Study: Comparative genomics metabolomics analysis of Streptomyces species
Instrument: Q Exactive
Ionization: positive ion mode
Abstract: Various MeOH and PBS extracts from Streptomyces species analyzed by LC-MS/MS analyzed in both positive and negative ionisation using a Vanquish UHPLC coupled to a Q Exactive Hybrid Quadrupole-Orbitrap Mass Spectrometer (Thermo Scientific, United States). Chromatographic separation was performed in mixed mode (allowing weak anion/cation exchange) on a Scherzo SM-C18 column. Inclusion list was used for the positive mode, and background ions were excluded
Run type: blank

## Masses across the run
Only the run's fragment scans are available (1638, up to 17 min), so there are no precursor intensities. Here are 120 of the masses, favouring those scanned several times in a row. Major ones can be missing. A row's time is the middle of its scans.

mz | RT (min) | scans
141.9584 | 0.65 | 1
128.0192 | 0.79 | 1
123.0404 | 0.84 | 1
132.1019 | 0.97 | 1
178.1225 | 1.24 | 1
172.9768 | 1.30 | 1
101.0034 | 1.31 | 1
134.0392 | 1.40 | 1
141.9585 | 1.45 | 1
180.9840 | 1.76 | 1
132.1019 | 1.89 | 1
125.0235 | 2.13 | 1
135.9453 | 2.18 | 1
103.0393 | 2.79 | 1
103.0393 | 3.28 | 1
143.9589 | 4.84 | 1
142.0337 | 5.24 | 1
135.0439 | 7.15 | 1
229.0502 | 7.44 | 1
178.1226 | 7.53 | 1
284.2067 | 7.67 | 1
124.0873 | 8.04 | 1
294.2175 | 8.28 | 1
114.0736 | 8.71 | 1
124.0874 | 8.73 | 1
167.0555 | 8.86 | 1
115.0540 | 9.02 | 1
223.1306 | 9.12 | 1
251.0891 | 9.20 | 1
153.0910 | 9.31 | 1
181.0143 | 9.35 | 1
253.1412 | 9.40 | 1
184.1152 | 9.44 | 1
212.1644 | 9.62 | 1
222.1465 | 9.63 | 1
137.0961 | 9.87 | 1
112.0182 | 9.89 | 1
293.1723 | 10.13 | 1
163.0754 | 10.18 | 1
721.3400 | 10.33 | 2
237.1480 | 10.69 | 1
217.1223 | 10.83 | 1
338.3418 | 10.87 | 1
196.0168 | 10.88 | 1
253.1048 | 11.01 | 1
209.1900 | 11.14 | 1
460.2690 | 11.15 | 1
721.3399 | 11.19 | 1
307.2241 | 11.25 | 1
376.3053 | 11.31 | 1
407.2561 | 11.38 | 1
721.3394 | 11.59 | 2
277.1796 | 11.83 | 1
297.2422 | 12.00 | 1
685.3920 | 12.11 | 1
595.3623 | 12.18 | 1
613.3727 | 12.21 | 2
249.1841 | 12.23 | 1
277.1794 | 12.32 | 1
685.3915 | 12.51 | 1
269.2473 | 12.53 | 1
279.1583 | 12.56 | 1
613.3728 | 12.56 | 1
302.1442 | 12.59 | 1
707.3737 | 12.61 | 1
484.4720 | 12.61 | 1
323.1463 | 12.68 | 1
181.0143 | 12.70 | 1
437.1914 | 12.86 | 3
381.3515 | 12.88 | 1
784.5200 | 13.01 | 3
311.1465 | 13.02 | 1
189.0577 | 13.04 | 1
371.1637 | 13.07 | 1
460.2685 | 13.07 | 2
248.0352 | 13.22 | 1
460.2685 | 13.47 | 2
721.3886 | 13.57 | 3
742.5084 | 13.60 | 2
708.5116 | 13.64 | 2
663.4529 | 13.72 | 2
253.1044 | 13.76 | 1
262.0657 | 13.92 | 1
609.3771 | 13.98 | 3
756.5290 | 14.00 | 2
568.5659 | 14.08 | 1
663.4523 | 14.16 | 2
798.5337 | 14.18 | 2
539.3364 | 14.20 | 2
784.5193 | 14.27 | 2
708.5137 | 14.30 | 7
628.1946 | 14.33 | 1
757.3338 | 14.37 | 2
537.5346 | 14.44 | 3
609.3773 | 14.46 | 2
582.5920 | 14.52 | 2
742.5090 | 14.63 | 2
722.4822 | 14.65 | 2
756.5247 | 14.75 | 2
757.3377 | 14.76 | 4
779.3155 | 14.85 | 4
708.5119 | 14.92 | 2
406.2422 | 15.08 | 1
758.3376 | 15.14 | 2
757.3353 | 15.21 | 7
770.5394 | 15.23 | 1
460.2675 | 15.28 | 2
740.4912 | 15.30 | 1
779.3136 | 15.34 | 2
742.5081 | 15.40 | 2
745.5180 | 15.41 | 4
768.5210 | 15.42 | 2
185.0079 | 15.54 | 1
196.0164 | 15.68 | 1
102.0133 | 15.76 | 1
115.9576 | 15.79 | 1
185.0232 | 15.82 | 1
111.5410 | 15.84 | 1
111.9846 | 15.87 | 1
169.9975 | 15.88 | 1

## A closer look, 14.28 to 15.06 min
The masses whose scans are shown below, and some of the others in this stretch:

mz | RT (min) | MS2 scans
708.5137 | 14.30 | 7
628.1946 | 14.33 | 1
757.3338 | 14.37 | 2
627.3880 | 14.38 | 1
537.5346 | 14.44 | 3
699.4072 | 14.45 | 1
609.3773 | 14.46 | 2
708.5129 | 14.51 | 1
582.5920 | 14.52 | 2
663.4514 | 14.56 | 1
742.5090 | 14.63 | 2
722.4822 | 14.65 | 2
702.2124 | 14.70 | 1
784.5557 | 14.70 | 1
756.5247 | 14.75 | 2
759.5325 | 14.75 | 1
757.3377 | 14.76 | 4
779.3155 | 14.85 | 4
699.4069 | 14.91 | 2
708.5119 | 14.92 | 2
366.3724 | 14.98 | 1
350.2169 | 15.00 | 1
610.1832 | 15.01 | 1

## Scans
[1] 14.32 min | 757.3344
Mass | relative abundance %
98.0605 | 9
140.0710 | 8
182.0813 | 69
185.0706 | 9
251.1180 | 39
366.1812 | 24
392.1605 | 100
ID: Low-mass fragments fit 140.0710 C7H10NO2+, 98.0605 C5H8NO+.

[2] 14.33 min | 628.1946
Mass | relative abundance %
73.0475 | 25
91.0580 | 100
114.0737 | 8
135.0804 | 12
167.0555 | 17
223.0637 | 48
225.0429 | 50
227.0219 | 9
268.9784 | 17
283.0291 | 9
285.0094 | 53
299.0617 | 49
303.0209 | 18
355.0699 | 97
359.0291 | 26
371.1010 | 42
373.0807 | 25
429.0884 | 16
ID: Likely siloxane background ion. (p = 0.95)

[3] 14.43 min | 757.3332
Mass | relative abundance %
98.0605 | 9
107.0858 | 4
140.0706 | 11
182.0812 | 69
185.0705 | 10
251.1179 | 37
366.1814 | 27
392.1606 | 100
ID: Low-mass fragments fit 140.0706 C7H10NO2+, 98.0605 C5H8NO+.

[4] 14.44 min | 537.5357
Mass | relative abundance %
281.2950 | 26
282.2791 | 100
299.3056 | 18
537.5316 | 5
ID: Likely N-[2-(hexadecanoylamino)ethyl]hexadecanamide, CCCCCCCCCCCCCCCC(=O)NCCNC(=O)CCCCCCCCCCCCCCC or a close isomer (C34H68N2O2, [M+H]+). (p = 0.73) Likely class: Fatty Acyls.

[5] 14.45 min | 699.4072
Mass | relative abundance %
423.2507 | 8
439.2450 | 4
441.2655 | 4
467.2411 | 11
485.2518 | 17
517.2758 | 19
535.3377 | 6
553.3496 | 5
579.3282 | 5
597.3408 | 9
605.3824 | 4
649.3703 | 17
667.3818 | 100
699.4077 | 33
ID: Mass differences fit CH4O to 667.3818. Likely formula C38H60O10 ([M+Na]+, ion C38H60NaO10+). (p = 0.80)

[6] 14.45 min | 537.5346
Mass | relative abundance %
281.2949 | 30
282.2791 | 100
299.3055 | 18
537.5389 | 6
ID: Assigned ions: 299.3055 C18H39N2O+, 282.2791 C18H36NO+, 281.2949 C18H37N2+. Likely N-[2-(hexadecanoylamino)ethyl]hexadecanamide, CCCCCCCCCCCCCCCC(=O)NCCNC(=O)CCCCCCCCCCCCCCC or a close isomer (C34H68N2O2, [M+H]+). (p = 0.73) Likely class: Fatty Acyls.

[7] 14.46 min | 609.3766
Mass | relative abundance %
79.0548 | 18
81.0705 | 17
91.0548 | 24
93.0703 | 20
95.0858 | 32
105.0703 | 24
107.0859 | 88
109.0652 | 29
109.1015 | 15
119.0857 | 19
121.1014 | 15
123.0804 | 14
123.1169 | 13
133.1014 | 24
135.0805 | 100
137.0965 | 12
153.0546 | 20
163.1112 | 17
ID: Low-mass fragments fit 135.0805 C9H11O+, 133.1014 C10H13+, 109.0652 C7H9O+, 107.0859 C8H11+, 95.0858 C7H11+. Candidate ion formulas, none certain: C37H53O7+ 0.12.

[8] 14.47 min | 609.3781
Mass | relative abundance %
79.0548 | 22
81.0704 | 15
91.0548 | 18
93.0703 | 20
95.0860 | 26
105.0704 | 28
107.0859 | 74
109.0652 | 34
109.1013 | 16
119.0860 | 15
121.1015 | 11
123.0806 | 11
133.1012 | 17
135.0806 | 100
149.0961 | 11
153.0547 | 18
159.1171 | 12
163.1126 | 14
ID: Low-mass fragments fit 135.0806 C9H11O+, 109.0652 C7H9O+, 107.0859 C8H11+, 105.0704 C8H9+, 95.0860 C7H11+. Candidate ion formulas, none certain: C37H53O7+ 0.86. If right, neutral C37H52O7, [M+H]+.

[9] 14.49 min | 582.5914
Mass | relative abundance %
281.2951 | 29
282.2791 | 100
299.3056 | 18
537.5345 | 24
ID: Mass differences fit C2H7N to 537.5345. [M+NH4]+ of C36H72N2O2; a weak lead is N-[2-(hexadecanoylamino)ethyl]octadecanamide, CCCCCCCCCCCCCCCCCC(=O)NCCNC(=O)CCCCCCCCCCCCCCC or something close to it. (p = 0.65)

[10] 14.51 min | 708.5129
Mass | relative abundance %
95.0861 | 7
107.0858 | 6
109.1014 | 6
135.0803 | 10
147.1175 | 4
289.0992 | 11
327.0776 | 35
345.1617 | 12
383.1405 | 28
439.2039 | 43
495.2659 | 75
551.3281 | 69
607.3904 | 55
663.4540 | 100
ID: Low-mass fragments fit 135.0803 C9H11O+, 109.1014 C8H13+, 107.0858 C8H11+, 95.0861 C7H11+.

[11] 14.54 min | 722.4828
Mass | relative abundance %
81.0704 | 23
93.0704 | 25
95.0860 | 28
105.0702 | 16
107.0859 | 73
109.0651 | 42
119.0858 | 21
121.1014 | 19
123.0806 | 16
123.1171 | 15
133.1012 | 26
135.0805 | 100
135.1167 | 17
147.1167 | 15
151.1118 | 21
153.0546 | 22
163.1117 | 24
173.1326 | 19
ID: Tentative composition C40H68NO10+. Another ion of the same compound would help confirm this. (p = 0.62)

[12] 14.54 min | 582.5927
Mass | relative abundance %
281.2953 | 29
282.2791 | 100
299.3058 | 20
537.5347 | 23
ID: Fragment formulas: 299.3058 C18H39N2O+, 282.2791 C18H36NO+, 281.2953 C18H37N2+. [M+NH4]+ of C36H72N2O2; a weak lead is N-[2-(hexadecanoylamino)ethyl]octadecanamide, CCCCCCCCCCCCCCCCCC(=O)NCCNC(=O)CCCCCCCCCCCCCCC or something close to it. (p = 0.65)

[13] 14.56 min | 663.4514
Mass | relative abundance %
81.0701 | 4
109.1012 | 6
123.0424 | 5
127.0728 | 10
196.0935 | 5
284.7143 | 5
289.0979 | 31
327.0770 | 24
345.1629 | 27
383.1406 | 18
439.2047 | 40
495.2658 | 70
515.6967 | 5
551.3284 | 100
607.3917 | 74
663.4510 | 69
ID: Mass differences fit C4H8 to 607.3917. Low-mass fragments fit 109.1012 C8H13+. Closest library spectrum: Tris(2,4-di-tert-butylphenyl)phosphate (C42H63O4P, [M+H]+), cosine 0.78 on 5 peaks; too weak to name it.

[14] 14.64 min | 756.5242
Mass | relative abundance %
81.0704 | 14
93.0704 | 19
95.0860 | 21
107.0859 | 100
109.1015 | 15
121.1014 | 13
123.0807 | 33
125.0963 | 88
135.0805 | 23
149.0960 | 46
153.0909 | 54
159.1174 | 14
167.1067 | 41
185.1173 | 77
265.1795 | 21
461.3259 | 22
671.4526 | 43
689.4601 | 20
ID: Likely formula C41H70O11 ([M+NH4]+, ion C41H74NO11+). (p = 1.00).
Candidates for C41H70O11 [M+NH4]+, with the chance of each: COC1CC(CC2CCC(C)C(C(C)C(=O)O)O2)OC2(OC(C)(C3CCC(C)(C4OC(C5OC(CO)(OC)C(C)CC5C)CC4C)O3)CC2C)C1C, p=8% | COCC1(O)OC(C2CC(C)C(C3(C)CCC(C4(C)CC(C)C5(OC(CC6CCC(C)C(C(C)C(=O)O)O6)CC(OC)C5C)O4)O3)O2)C(C)CC1C, p=4% | COC(=O)C(C)C1OC(CC2CC(OC)C(C)C3(O2)OC(C)(C2CCC(C)(C4OC(C5OC(O)(CO)C(C)CC5C)CC4C)O2)CC3C)CCC1C (in silico), p=4% | COC1CC(CC(O)CCC(C)C=C(C)C(=O)O)OC2(OC(C)(C3CCC(C)(C4OC(C5OC(OC)(OC)C(C)CC5C)CC4C)O3)CC2C)C1C, p=4% | not listed, p=80%

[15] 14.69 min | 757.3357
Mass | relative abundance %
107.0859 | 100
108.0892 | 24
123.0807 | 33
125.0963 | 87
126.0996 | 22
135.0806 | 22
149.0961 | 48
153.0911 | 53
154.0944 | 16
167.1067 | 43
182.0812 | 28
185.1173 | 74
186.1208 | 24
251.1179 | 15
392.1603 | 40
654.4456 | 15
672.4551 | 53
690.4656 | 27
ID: Low-mass fragments fit 149.0961 C10H13O+, 135.0806 C9H11O+, 125.0963 C8H13O+, 123.0807 C8H11O+, 107.0859 C8H11+.

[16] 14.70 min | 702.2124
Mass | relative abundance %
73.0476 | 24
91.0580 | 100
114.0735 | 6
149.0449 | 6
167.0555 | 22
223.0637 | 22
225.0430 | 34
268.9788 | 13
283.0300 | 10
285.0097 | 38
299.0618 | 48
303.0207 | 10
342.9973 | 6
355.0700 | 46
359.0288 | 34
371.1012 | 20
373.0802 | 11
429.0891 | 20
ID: Likely siloxane background ion. (p = 0.95)

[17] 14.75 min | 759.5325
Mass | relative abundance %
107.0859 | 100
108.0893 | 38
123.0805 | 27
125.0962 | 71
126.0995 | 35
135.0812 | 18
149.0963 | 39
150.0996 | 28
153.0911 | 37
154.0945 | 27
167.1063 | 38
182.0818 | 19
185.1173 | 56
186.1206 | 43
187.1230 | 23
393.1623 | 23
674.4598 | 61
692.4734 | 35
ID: Low-mass fragments fit 149.0963 C10H13O+, 135.0812 C9H11O+, 125.0962 C8H13O+, 123.0805 C8H11O+, 107.0859 C8H11+.

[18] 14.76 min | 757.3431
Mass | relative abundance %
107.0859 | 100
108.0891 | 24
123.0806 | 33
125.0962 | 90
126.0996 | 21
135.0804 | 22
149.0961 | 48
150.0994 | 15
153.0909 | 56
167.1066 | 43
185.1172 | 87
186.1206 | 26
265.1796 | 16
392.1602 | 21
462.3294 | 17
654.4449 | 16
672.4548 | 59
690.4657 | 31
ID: Low-mass fragments fit 149.0961 C10H13O+, 135.0804 C9H11O+, 125.0962 C8H13O+, 123.0806 C8H11O+, 107.0859 C8H11+.

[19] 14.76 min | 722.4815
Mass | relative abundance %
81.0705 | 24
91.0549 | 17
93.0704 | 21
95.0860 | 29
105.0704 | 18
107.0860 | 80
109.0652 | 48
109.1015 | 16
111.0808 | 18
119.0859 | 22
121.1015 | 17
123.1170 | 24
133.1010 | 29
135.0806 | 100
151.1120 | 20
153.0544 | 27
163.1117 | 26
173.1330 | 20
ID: Low-mass fragments fit 135.0806 C9H11O+, 133.1010 C10H13+, 109.0652 C7H9O+, 107.0860 C8H11+, 95.0860 C7H11+. Candidate ion formulas, none certain: C40H68NO10+ 0.28.

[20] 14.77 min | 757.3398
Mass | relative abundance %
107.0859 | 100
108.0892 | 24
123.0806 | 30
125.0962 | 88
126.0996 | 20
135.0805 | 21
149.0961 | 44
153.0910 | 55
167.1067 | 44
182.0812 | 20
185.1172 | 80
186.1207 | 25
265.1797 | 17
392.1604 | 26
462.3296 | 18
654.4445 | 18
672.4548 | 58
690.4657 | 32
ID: Low-mass fragments fit 149.0961 C10H13O+, 135.0805 C9H11O+, 125.0962 C8H13O+, 123.0806 C8H11O+, 107.0859 C8H11+.

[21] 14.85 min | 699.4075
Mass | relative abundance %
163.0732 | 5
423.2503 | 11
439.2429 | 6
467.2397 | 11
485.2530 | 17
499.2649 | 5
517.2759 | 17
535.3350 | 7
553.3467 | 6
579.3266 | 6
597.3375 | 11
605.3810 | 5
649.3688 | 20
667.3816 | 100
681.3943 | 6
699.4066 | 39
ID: Fragment formulas: 667.3816 C37H56NaO9+, 605.3810 C36H54NaO6+, 485.2530 C26H38NaO7+, 423.2503 C25H36NaO4+, 163.0732 C8H12NaO2+. Likely formula C38H60O10 ([M+Na]+, ion C38H60NaO10+). (p = 0.80)

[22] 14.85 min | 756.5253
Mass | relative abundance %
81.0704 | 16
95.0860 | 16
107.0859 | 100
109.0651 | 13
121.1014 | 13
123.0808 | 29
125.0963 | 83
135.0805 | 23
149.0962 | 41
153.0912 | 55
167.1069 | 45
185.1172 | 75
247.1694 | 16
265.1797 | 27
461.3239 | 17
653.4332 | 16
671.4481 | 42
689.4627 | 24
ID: Likely formula C41H70O11 ([M+NH4]+, ion C41H74NO11+). (p = 0.99).
Candidates for C41H70O11 [M+NH4]+, with the chance of each: COC1CC(CC2CCC(C)C(C(C)C(=O)O)O2)OC2(OC(C)(C3CCC(C)(C4OC(C5OC(CO)(OC)C(C)CC5C)CC4C)O3)CC2C)C1C, p=8% | COCC1(O)OC(C2CC(C)C(C3(C)CCC(C4(C)CC(C)C5(OC(CC6CCC(C)C(C(C)C(=O)O)O6)CC(OC)C5C)O4)O3)O2)C(C)CC1C, p=4% | COC(=O)C(C)C1OC(CC2CC(OC)C(C)C3(O2)OC(C)(C2CCC(C)(C4OC(C5OC(O)(CO)C(C)CC5C)CC4C)O2)CC3C)CCC1C (in silico), p=4% | COC1CC(CC(O)CCC(C)C=C(C)C(=O)O)OC2(OC(C)(C3CCC(C)(C4OC(C5OC(OC)(OC)C(C)CC5C)CC4C)O3)CC2C)C1C, p=4% | not listed, p=80%

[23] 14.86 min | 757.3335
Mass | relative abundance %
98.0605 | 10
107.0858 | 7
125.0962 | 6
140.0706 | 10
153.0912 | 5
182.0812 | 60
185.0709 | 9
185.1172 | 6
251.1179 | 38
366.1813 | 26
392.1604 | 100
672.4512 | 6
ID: Low-mass fragments fit 140.0706 C7H10NO2+, 125.0962 C8H13O+, 107.0858 C8H11+, 98.0605 C5H8NO+. Candidate ion formulas, none certain: C30H53N4O18+ 0.08.

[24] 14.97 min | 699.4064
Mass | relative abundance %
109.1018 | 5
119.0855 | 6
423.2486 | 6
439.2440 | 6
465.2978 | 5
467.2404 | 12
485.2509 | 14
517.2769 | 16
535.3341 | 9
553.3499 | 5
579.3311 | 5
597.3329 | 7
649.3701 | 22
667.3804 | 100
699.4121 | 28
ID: Assigned product ions: 517.2769 C27H42NaO8+, 485.2509 C26H38NaO7+, 467.2404 C26H36NaO6+, 119.0855 C9H11+. Likely formula C38H60O10 ([M+Na]+, ion C38H60NaO10+).

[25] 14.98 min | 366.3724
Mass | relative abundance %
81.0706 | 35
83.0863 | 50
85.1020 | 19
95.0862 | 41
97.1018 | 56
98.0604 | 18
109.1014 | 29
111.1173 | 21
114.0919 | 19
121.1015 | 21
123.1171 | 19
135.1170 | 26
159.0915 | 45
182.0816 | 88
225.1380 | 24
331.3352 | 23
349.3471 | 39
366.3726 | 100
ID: Mass differences fit NH3 to 349.3471, H2O + NH3 to 331.3352. Tentative composition C24H48NO+. (p = 0.79)

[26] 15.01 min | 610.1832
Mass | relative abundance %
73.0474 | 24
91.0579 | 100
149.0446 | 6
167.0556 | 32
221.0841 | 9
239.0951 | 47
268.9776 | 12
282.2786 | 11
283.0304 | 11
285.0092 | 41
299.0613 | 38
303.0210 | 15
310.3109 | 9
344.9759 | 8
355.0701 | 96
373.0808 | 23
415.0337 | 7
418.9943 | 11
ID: Likely siloxane background ion. (p = 0.95)

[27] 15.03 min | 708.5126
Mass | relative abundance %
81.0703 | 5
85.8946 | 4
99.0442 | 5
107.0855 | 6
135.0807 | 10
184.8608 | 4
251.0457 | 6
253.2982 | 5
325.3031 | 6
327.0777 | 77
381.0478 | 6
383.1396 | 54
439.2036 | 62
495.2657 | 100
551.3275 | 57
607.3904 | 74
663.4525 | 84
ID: Low-mass fragments fit 135.0807 C9H11O+, 107.0855 C8H11+, 99.0442 C5H7O2+.

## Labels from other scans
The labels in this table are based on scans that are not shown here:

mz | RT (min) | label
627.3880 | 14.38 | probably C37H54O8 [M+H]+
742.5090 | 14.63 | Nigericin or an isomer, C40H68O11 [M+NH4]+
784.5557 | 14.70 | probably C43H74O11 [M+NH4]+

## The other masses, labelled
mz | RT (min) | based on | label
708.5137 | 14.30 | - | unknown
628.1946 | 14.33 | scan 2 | probably a siloxane background ion
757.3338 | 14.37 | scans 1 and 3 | unknown
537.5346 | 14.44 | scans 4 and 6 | likely N-[2-(hexadecanoylamino)ethyl]hexadecanamide or an isomer, C34H68N2O2 [M+H]+, usually a lab contaminant
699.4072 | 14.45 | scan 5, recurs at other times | probably C38H60O10 [M+Na]+ (perhaps background, or a peak's tail)
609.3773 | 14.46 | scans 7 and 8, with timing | probably [M+H-H2O]+ of the molecule that gives 627.3880 (C37H54O8)
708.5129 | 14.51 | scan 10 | unknown
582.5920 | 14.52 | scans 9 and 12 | tentatively N-[2-(hexadecanoylamino)ethyl]octadecanamide or an isomer, C36H72N2O2 [M+NH4]+, usually a lab contaminant
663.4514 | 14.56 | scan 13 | unknown
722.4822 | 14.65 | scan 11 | tentatively C40H68NO10+
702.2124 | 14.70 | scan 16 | probably a siloxane background ion
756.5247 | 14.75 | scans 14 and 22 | probably C41H70O11 [M+NH4]+
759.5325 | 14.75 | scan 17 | unknown
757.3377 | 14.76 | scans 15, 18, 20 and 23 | unknown
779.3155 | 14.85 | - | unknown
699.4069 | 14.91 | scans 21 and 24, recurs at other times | probably C38H60O10 [M+Na]+ (perhaps background, or a peak's tail)
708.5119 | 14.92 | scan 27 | unknown
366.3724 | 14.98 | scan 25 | tentatively C24H48NO+
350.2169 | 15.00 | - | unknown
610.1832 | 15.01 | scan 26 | probably a siloxane background ion

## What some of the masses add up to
- At 14.38 min, 2 masses probably come from one molecule, C37H54O8: 627.3880 [M+H]+ and 609.3773 [M+H-H2O]+.